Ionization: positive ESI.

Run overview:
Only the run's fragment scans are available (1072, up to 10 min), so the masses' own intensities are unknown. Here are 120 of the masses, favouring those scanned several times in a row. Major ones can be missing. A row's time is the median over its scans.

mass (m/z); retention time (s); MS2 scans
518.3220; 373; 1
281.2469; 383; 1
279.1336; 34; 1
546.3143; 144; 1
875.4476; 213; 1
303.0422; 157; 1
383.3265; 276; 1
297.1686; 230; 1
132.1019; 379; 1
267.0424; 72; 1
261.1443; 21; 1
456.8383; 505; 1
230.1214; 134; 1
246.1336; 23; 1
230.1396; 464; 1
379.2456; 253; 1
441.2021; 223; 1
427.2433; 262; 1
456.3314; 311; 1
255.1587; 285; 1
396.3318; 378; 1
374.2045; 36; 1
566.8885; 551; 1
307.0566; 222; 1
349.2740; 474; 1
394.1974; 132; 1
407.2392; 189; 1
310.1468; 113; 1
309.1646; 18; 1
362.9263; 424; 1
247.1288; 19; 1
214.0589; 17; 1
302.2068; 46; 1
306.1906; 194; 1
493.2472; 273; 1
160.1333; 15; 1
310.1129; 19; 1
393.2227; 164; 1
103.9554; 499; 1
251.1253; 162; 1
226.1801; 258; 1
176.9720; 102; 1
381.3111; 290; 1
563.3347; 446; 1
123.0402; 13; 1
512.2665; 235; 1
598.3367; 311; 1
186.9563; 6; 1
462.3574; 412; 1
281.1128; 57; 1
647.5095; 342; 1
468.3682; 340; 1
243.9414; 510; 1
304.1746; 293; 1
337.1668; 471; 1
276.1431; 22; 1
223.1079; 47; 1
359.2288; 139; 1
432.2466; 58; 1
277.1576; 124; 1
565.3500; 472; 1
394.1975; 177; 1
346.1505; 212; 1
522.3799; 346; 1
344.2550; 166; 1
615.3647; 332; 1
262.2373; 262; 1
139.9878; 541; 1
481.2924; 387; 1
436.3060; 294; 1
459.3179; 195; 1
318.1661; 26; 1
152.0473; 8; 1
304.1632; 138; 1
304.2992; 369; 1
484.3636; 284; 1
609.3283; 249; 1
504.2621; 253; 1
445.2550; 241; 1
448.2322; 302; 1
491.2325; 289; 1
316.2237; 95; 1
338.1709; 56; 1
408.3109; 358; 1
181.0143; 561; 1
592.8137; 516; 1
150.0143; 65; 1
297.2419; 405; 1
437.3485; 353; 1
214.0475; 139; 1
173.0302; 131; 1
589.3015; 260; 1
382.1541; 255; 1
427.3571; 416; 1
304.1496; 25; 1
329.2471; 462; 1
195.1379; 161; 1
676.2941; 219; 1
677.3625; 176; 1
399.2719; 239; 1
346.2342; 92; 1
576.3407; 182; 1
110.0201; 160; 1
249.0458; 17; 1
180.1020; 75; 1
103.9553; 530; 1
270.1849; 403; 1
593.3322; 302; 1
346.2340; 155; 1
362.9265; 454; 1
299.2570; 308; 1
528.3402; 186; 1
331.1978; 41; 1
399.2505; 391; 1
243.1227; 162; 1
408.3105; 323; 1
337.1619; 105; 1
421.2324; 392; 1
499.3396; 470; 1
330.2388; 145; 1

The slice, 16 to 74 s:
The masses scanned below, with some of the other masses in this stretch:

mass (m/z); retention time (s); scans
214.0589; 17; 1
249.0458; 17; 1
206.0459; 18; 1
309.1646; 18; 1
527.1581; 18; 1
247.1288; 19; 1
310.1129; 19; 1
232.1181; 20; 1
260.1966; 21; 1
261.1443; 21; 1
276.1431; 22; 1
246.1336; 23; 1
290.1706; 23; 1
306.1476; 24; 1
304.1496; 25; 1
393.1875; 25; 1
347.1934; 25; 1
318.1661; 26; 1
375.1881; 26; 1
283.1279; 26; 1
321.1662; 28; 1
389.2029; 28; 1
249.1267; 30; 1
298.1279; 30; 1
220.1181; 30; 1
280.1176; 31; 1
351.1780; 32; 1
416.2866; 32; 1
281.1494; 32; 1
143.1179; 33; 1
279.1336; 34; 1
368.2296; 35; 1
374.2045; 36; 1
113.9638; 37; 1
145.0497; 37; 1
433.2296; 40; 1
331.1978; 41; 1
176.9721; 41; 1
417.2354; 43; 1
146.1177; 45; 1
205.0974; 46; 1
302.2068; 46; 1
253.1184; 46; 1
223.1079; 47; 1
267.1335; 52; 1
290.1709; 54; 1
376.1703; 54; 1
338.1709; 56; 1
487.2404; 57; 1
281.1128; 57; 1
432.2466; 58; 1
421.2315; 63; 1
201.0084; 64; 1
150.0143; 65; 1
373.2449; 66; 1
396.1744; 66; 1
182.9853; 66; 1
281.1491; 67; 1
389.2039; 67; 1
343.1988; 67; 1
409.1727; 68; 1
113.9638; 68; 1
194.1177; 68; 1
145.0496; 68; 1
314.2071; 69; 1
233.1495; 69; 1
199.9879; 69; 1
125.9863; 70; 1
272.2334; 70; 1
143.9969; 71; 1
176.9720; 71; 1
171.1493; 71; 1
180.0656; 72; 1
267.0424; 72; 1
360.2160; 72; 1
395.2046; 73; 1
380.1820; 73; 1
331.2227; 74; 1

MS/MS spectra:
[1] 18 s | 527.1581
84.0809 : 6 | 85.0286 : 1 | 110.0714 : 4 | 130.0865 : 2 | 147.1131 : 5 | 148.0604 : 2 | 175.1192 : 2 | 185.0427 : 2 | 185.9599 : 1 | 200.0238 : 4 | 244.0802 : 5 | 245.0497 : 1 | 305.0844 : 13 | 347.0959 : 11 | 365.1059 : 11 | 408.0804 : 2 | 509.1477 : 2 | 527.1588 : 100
Precursor loses H2O to 509.1477, C6H10O5 to 365.1059, C6H12O6 to 347.0959. Small ions: 147.1131 C6H15N2O2+, 130.0865 C6H12NO2+, 110.0714 C5H8N3+, 85.0286 C4H5O2+, 84.0809 C5H10N+. Commonly read as 110.0714 (histidine immonium), 84.0809 (lysine or pipecolate immonium), though other structures fit. No confident formula. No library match.

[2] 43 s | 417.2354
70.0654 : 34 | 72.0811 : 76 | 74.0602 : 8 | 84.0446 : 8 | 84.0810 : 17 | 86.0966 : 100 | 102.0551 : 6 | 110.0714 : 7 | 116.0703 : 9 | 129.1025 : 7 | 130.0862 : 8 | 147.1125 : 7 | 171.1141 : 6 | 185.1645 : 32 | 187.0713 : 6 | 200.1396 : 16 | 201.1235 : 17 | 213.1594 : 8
Likely formula C18H32N4O7 ([M+H]+, ion C18H33N4O7+). Confidence 0.97. Class: Polypeptides.

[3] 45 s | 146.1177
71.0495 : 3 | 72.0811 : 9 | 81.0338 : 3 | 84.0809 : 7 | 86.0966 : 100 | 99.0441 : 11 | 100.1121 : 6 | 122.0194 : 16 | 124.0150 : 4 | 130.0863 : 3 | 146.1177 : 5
Ion formula C7H16NO2+; adduct and structure open. Confidence 1.00. Class: Carboxylic acids and derivatives.

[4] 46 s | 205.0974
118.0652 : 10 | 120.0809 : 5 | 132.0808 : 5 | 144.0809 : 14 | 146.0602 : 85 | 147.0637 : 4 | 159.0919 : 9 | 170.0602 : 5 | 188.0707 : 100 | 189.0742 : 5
[M+H]+ of Tryptophan (C11H12N2O2); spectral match. NC(Cc1c[nH]c2ccccc12)C(=O)O Could also be O=C(O)CNCc1c[nH]c2ccccc12. (Organoheterocyclic compounds / Indoles and derivatives)

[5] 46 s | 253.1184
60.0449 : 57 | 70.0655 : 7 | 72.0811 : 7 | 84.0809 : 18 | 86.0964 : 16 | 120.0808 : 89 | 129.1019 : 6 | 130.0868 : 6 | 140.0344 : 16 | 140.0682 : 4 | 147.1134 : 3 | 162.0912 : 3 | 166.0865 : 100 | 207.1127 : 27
Ser-phe, C12H16N2O4, [M+H]+, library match (level 2). SMILES NC(CO)C(=O)NC(Cc1ccccc1)C(=O)O Isomers are not excluded. Class: Organic acids and derivatives > Carboxylic acids and derivatives.

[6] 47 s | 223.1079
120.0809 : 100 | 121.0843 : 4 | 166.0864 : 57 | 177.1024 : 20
Level 2: Glycyl-L-phenylalanine | C11H14N2O3 | [M+H]+ | NCC(=O)NC(Cc1ccccc1)C(=O)O. Belongs to Organic acids and derivatives / Carboxylic acids and derivatives.

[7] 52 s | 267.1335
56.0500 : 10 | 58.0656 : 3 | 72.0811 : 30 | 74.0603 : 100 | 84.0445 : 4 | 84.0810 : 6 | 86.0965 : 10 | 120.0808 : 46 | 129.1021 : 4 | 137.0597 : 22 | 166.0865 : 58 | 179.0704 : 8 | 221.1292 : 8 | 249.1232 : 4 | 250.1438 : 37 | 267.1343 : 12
Neutral formula C13H18N2O4 ([M+H]+); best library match H-Thr-Phe-OH, SMILES c1ccc(CC(NC(=O)C(N)C(C)O)C(=O)O)cc1. Regioisomers cannot be ruled out by MS2. Compound class: Organic acids and derivatives > Carboxylic acids and derivatives.

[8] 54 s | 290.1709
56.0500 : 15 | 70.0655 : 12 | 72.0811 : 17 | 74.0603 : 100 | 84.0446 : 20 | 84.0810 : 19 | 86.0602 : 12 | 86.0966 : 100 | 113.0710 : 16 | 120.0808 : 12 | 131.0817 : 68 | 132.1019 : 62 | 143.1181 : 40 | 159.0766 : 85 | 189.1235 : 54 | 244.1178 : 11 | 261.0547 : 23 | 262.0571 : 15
Likely formula C12H23N3O5 ([M+H]+, ion C12H24N3O5+). Confidence 0.98. Class: Carboxylic acids and derivatives.
Ranked candidates for C12H23N3O5 [M+H]+:
  Thr-Gly-Leu, CC(C)CC(NC(=O)CNC(=O)C(N)C(C)O)C(=O)O 0.29
  Thr-Gly-Ile, CCC(C)C(NC(=O)CNC(=O)C(N)C(C)O)C(=O)O 0.13
  other 0.58

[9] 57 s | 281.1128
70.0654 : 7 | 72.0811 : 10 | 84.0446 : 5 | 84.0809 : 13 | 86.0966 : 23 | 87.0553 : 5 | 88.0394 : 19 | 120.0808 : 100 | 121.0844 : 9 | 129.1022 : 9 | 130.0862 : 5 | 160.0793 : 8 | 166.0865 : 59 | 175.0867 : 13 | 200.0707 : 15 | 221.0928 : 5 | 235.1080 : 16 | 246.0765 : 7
Tentative: Asp-Phe (C13H16N2O5, [M+H]+), NC(CC(=O)O)C(O)=NC(Cc1ccccc1)C(=O)O, or a close isomer. Belongs to Carboxylic acids and derivatives.

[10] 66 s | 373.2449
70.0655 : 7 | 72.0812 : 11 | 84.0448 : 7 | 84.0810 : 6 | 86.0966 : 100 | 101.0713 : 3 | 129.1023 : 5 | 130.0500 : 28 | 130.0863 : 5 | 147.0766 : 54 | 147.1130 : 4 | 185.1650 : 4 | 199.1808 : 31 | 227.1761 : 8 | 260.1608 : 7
[M+H]+ of C17H32N4O5; a weak lead is Ile-Ile-Gln, CCC(C)C(N)C(=O)NC(C(=O)NC(CCC(N)=O)C(=O)O)C(C)CC or something close to it. Confidence 0.52. Class: Polypeptides.
Ranked candidates for C17H32N4O5 [M+H]+:
  Ile-Ile-Gln, CCC(C)C(N)C(=O)NC(C(=O)NC(CCC(N)=O)C(=O)O)C(C)CC 0.12
  Ile-Leu-Gln, CCC(C)C(N)C(=O)NC(CC(C)C)C(=O)NC(CCC(N)=O)C(=O)O 0.04
  Leu-Leu-Gln, CC(C)CC(N)C(=O)NC(CC(C)C)C(=O)NC(CCC(N)=O)C(=O)O 0.03
  other 0.81

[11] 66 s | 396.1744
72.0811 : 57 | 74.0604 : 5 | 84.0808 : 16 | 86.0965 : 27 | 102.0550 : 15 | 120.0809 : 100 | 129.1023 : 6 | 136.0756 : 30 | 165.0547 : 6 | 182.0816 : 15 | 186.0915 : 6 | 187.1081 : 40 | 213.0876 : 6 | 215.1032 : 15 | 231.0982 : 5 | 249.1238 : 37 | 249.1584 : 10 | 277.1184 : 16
[M+H]+ of C18H25N3O7; a weak lead is Asp-Val-Tyr, CC(C)C(NC(=O)C(N)CC(=O)O)C(=O)NC(Cc1ccc(O)cc1)C(=O)O or something close to it. Confidence 0.58. Class: Polypeptides.

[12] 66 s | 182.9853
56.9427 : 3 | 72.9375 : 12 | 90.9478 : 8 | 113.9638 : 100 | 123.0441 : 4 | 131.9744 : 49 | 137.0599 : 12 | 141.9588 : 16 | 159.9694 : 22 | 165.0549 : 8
Reads as inorganic or metal-containing ion. Confidence 0.80.

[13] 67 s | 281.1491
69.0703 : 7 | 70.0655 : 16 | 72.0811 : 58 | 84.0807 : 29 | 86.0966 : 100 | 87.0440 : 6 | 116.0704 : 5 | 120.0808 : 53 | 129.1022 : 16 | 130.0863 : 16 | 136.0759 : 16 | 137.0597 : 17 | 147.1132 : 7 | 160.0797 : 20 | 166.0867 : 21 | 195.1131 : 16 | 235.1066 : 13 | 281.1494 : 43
Precursor loses C2H6O to 235.1066. [M+H]+ of C14H20N2O4; probably Val-Tyr, CC(C)C(N)C(=O)NC(Cc1ccc(O)cc1)C(=O)O or a near isomer. Confidence 0.77. Class: Carboxylic acids and derivatives.
Ranked candidates for C14H20N2O4 [M+H]+:
  Val-Tyr, CC(C)C(N)C(=O)NC(Cc1ccc(O)cc1)C(=O)O 0.37
  other 0.63

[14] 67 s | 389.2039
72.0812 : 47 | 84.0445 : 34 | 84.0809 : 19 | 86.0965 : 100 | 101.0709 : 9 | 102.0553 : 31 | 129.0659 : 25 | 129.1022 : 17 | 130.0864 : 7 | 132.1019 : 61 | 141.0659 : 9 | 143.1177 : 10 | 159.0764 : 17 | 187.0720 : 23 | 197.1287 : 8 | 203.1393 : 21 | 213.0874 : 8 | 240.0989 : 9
Likely formula C16H28N4O7 ([M+H]+, ion C16H29N4O7+). Confidence 0.98.
Ranked candidates for C16H28N4O7 [M+H]+:
  Gln-Glu-Ile, CCC(C)C(NC(=O)C(CCC(=O)O)NC(=O)C(N)CCC(N)=O)C(=O)O 0.06
  Glu-Gln-Ile, CCC(C)C(NC(=O)C(CCC(N)=O)NC(=O)C(N)CCC(=O)O)C(=O)O 0.04
  other 0.90

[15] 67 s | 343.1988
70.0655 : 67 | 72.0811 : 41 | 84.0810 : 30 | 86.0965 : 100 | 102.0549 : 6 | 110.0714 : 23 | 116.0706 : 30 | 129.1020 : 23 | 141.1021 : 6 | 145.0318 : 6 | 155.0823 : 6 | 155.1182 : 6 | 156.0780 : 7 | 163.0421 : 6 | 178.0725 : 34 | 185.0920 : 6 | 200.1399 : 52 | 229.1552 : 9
Likely formula C15H26N4O5 ([M+H]+, ion C15H27N4O5+). Confidence 0.95.

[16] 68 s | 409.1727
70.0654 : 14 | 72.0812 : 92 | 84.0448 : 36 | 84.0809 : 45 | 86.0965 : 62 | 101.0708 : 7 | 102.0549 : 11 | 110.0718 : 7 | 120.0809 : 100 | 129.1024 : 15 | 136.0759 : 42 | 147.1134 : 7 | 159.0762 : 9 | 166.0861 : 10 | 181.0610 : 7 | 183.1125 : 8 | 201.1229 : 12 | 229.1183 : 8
[M+H]+ of C18H24N4O7; a weak lead is Gln-Asp-Phe, NC(=O)CCC(N)C(=O)NC(CC(=O)O)C(=O)NC(Cc1ccccc1)C(=O)O or something close to it. Confidence 0.59. Class: Polypeptides. This scan alone may not settle the call.

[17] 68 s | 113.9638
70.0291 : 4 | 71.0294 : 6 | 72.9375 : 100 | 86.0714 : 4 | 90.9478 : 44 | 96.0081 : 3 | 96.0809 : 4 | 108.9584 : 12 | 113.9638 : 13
Reads as iron adduct ion (FeC2H4NO+). Confidence 0.97.

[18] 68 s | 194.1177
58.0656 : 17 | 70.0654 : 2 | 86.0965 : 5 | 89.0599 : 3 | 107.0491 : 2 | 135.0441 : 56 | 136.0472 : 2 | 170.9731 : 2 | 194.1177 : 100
Precursor loses C3H9N to 135.0441. Tentatively (4-carboxyphenyl)methyl-trimethylazanium, C[N+](C)(C)Cc1ccc(C(=O)O)cc1 (C11H16NO2, [M]+). Confidence 0.56.
Ranked candidates for C11H16NO2 [M]+:
  (4-carboxyphenyl)methyl-trimethylazanium, C[N+](C)(C)Cc1ccc(C(=O)O)cc1 0.56
  (3-carboxyphenyl)methyl-trimethylazanium, C[N+](C)(C)Cc1cccc(C(=O)O)c1 0.06
  other 0.38

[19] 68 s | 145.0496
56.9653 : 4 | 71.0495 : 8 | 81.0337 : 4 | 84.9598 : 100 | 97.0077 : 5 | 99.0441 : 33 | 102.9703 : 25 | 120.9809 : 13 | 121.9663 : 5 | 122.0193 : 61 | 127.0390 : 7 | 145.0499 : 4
Precursor loses CH2O2 to 99.0441. Tentative composition C6H9O4+. Much of the strong signal is not assigned to this ion.

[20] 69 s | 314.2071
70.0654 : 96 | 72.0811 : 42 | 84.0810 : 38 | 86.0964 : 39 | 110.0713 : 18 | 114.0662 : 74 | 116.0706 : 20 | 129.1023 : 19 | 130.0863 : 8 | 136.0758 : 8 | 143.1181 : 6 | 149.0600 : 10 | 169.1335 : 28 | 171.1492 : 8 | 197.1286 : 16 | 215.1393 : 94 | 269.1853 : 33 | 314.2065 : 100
Precursor loses CH3NO to 269.1853. Likely formula C15H27N3O4 ([M+H]+, ion C15H28N3O4+). Confidence 0.89.

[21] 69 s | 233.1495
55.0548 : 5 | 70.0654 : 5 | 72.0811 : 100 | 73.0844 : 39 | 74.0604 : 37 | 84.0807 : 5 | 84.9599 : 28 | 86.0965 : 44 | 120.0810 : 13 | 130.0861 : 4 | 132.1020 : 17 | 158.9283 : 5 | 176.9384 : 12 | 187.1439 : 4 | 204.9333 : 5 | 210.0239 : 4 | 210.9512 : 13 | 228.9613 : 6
Ion formula C10H21N2O4+; adduct and structure open. Confidence 1.00. Class: Carboxylic acids and derivatives.

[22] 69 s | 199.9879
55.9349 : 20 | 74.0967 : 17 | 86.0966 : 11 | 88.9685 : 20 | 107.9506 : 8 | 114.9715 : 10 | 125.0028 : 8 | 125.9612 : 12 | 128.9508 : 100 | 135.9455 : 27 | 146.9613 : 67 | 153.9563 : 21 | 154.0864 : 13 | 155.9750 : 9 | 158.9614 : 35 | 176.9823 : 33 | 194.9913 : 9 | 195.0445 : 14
Reads as inorganic or metal-containing ion. Confidence 0.80.

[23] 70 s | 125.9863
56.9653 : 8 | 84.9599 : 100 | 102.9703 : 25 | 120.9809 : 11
Reads as calcium adduct ion (CaC3H4NO2+). Confidence 0.65.

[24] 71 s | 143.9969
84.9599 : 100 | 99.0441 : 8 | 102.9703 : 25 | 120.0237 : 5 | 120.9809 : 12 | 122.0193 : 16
Reads as inorganic or metal-containing ion. Confidence 0.80.

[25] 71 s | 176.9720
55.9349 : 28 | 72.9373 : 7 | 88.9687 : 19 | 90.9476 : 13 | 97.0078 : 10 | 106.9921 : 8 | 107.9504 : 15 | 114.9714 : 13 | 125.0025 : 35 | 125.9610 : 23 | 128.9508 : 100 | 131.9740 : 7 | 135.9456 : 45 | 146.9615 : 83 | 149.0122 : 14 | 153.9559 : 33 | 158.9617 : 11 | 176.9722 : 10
Reads as inorganic or metal-containing ion. Confidence 0.80.

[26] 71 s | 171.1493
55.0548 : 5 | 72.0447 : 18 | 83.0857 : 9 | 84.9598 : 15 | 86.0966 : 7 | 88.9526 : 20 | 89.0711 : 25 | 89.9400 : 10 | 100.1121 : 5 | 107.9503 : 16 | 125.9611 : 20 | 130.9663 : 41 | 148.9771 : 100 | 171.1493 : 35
Tentative composition C9H19N2O+. Much of the strong signal is not assigned to this ion.

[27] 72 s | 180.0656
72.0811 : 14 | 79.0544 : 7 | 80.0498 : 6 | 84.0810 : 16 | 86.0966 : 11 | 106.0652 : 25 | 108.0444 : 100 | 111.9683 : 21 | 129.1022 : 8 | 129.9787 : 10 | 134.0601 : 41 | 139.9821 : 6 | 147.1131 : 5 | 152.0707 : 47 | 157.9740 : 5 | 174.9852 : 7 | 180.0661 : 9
Ion formula C9H10NO3+; adduct and structure open. Confidence 0.99.
Ranked candidates:
  2-[2-formyl-5-(hydroxymethyl)pyrrol-1-yl]propanoic acid, CC(C(=O)O)n1c(C=O)ccc1CO as [M+H-H2O]+ (in silico) 0.08
  CC1C(=O)OCc2ccc(C=O)n21 as [M+H]+ 0.04
  other 0.88

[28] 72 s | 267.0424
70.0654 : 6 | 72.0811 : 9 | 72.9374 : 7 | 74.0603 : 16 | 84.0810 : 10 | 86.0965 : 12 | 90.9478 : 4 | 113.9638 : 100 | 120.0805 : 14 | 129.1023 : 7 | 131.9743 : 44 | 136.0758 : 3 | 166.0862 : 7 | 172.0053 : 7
Reads as inorganic or metal-containing ion. This scan alone may not settle the call. Confidence 0.78.

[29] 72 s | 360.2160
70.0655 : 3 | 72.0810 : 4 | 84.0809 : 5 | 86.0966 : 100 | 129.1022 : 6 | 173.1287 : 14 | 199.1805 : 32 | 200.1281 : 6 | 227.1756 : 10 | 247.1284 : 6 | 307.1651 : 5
Small ions: 173.1287 C8H17N2O2+, 129.1022 C6H13N2O+, 86.0966 C5H12N+. Commonly read as 86.0966 (leucine or isoleucine immonium), though other structures fit. No confident formula. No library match.

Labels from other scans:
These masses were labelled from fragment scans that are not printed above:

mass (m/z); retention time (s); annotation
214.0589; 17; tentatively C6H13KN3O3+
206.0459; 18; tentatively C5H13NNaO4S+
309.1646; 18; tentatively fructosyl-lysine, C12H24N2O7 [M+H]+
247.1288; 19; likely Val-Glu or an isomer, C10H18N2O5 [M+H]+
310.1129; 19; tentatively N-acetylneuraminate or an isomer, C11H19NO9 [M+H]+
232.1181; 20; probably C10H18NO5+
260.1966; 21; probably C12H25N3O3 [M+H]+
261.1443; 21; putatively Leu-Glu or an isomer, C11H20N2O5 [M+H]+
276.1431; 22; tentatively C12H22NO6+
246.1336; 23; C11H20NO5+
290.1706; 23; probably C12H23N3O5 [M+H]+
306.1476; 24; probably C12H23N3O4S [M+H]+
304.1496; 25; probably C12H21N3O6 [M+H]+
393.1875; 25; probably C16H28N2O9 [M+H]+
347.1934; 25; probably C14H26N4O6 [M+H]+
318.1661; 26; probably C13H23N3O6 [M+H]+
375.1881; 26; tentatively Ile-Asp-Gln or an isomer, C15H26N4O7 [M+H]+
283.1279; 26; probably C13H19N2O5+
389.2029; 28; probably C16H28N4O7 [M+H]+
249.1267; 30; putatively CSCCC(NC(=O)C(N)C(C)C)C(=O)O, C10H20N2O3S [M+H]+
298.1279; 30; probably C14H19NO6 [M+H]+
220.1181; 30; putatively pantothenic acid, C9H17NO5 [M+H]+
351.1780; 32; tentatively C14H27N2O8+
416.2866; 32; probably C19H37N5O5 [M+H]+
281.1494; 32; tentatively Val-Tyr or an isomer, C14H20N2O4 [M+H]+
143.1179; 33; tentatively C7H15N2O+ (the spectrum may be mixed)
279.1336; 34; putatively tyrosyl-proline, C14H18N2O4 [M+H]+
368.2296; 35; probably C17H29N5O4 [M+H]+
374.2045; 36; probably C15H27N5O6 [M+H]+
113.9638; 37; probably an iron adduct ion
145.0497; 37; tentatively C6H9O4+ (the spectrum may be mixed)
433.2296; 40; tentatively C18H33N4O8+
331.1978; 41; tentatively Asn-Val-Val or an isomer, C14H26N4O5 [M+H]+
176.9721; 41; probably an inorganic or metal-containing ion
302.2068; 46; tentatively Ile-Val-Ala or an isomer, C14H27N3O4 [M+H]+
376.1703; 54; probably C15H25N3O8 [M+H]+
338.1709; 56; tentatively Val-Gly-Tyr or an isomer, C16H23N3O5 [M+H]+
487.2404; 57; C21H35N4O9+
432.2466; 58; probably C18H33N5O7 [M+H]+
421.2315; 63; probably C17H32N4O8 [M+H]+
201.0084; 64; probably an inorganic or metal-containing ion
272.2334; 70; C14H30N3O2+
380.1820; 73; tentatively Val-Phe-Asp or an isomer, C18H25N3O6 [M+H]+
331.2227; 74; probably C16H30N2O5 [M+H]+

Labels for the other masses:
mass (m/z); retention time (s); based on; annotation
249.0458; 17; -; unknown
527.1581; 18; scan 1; unknown
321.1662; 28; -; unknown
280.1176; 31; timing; probably [M+H-H2O]+ of the molecule that gives 298.1279 (C14H19NO6)
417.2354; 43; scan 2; probably C18H32N4O7 [M+H]+
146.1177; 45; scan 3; C7H16NO2+
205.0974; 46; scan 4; putatively Tryptophan or an isomer, C11H12N2O2 [M+H]+
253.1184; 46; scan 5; putatively Ser-phe, C12H16N2O4 [M+H]+
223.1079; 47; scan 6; putatively Glycyl-L-phenylalanine, C11H14N2O3 [M+H]+
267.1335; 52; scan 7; putatively H-Thr-Phe-OH, C13H18N2O4 [M+H]+
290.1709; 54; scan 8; probably C12H23N3O5 [M+H]+
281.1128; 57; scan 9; tentatively Asp-Phe or an isomer, C13H16N2O5 [M+H]+
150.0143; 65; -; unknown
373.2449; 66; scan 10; tentatively Ile-Ile-Gln or an isomer, C17H32N4O5 [M+H]+
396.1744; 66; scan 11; tentatively Asp-Val-Tyr or an isomer, C18H25N3O7 [M+H]+
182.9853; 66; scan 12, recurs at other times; probably an inorganic or metal-containing ion (perhaps background, or a peak's tail)
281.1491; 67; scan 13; likely Val-Tyr or an isomer, C14H20N2O4 [M+H]+
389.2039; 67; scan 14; probably C16H28N4O7 [M+H]+
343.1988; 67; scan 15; probably C15H26N4O5 [M+H]+
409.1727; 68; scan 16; tentatively Gln-Asp-Phe or an isomer, C18H24N4O7 [M+H]+
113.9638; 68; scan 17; probably an iron adduct ion
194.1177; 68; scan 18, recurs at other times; tentatively (4-carboxyphenyl)methyl-trimethylazanium, C11H16NO2 [M]+, usually a lab contaminant (perhaps background, or a peak's tail)
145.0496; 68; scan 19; tentatively C6H9O4+ (the spectrum may be mixed)
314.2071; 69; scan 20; probably C15H27N3O4 [M+H]+
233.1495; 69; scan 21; C10H21N2O4+
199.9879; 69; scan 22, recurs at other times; probably an inorganic or metal-containing ion (perhaps background, or a peak's tail)
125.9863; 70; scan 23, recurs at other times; probably a calcium adduct ion (perhaps background, or a peak's tail)
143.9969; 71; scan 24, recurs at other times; probably an inorganic or metal-containing ion (perhaps background, or a peak's tail)
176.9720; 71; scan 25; probably an inorganic or metal-containing ion
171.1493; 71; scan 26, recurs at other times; tentatively C9H19N2O+ (the spectrum may be mixed) (perhaps background, or a peak's tail)
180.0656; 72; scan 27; C9H10NO3+
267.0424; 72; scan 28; probably an inorganic or metal-containing ion
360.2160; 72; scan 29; unknown
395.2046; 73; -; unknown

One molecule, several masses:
- At 30 s, 2 masses probably come from one molecule, C14H19NO6: 298.1279 [M+H]+ and 280.1176 [M+H-H2O]+.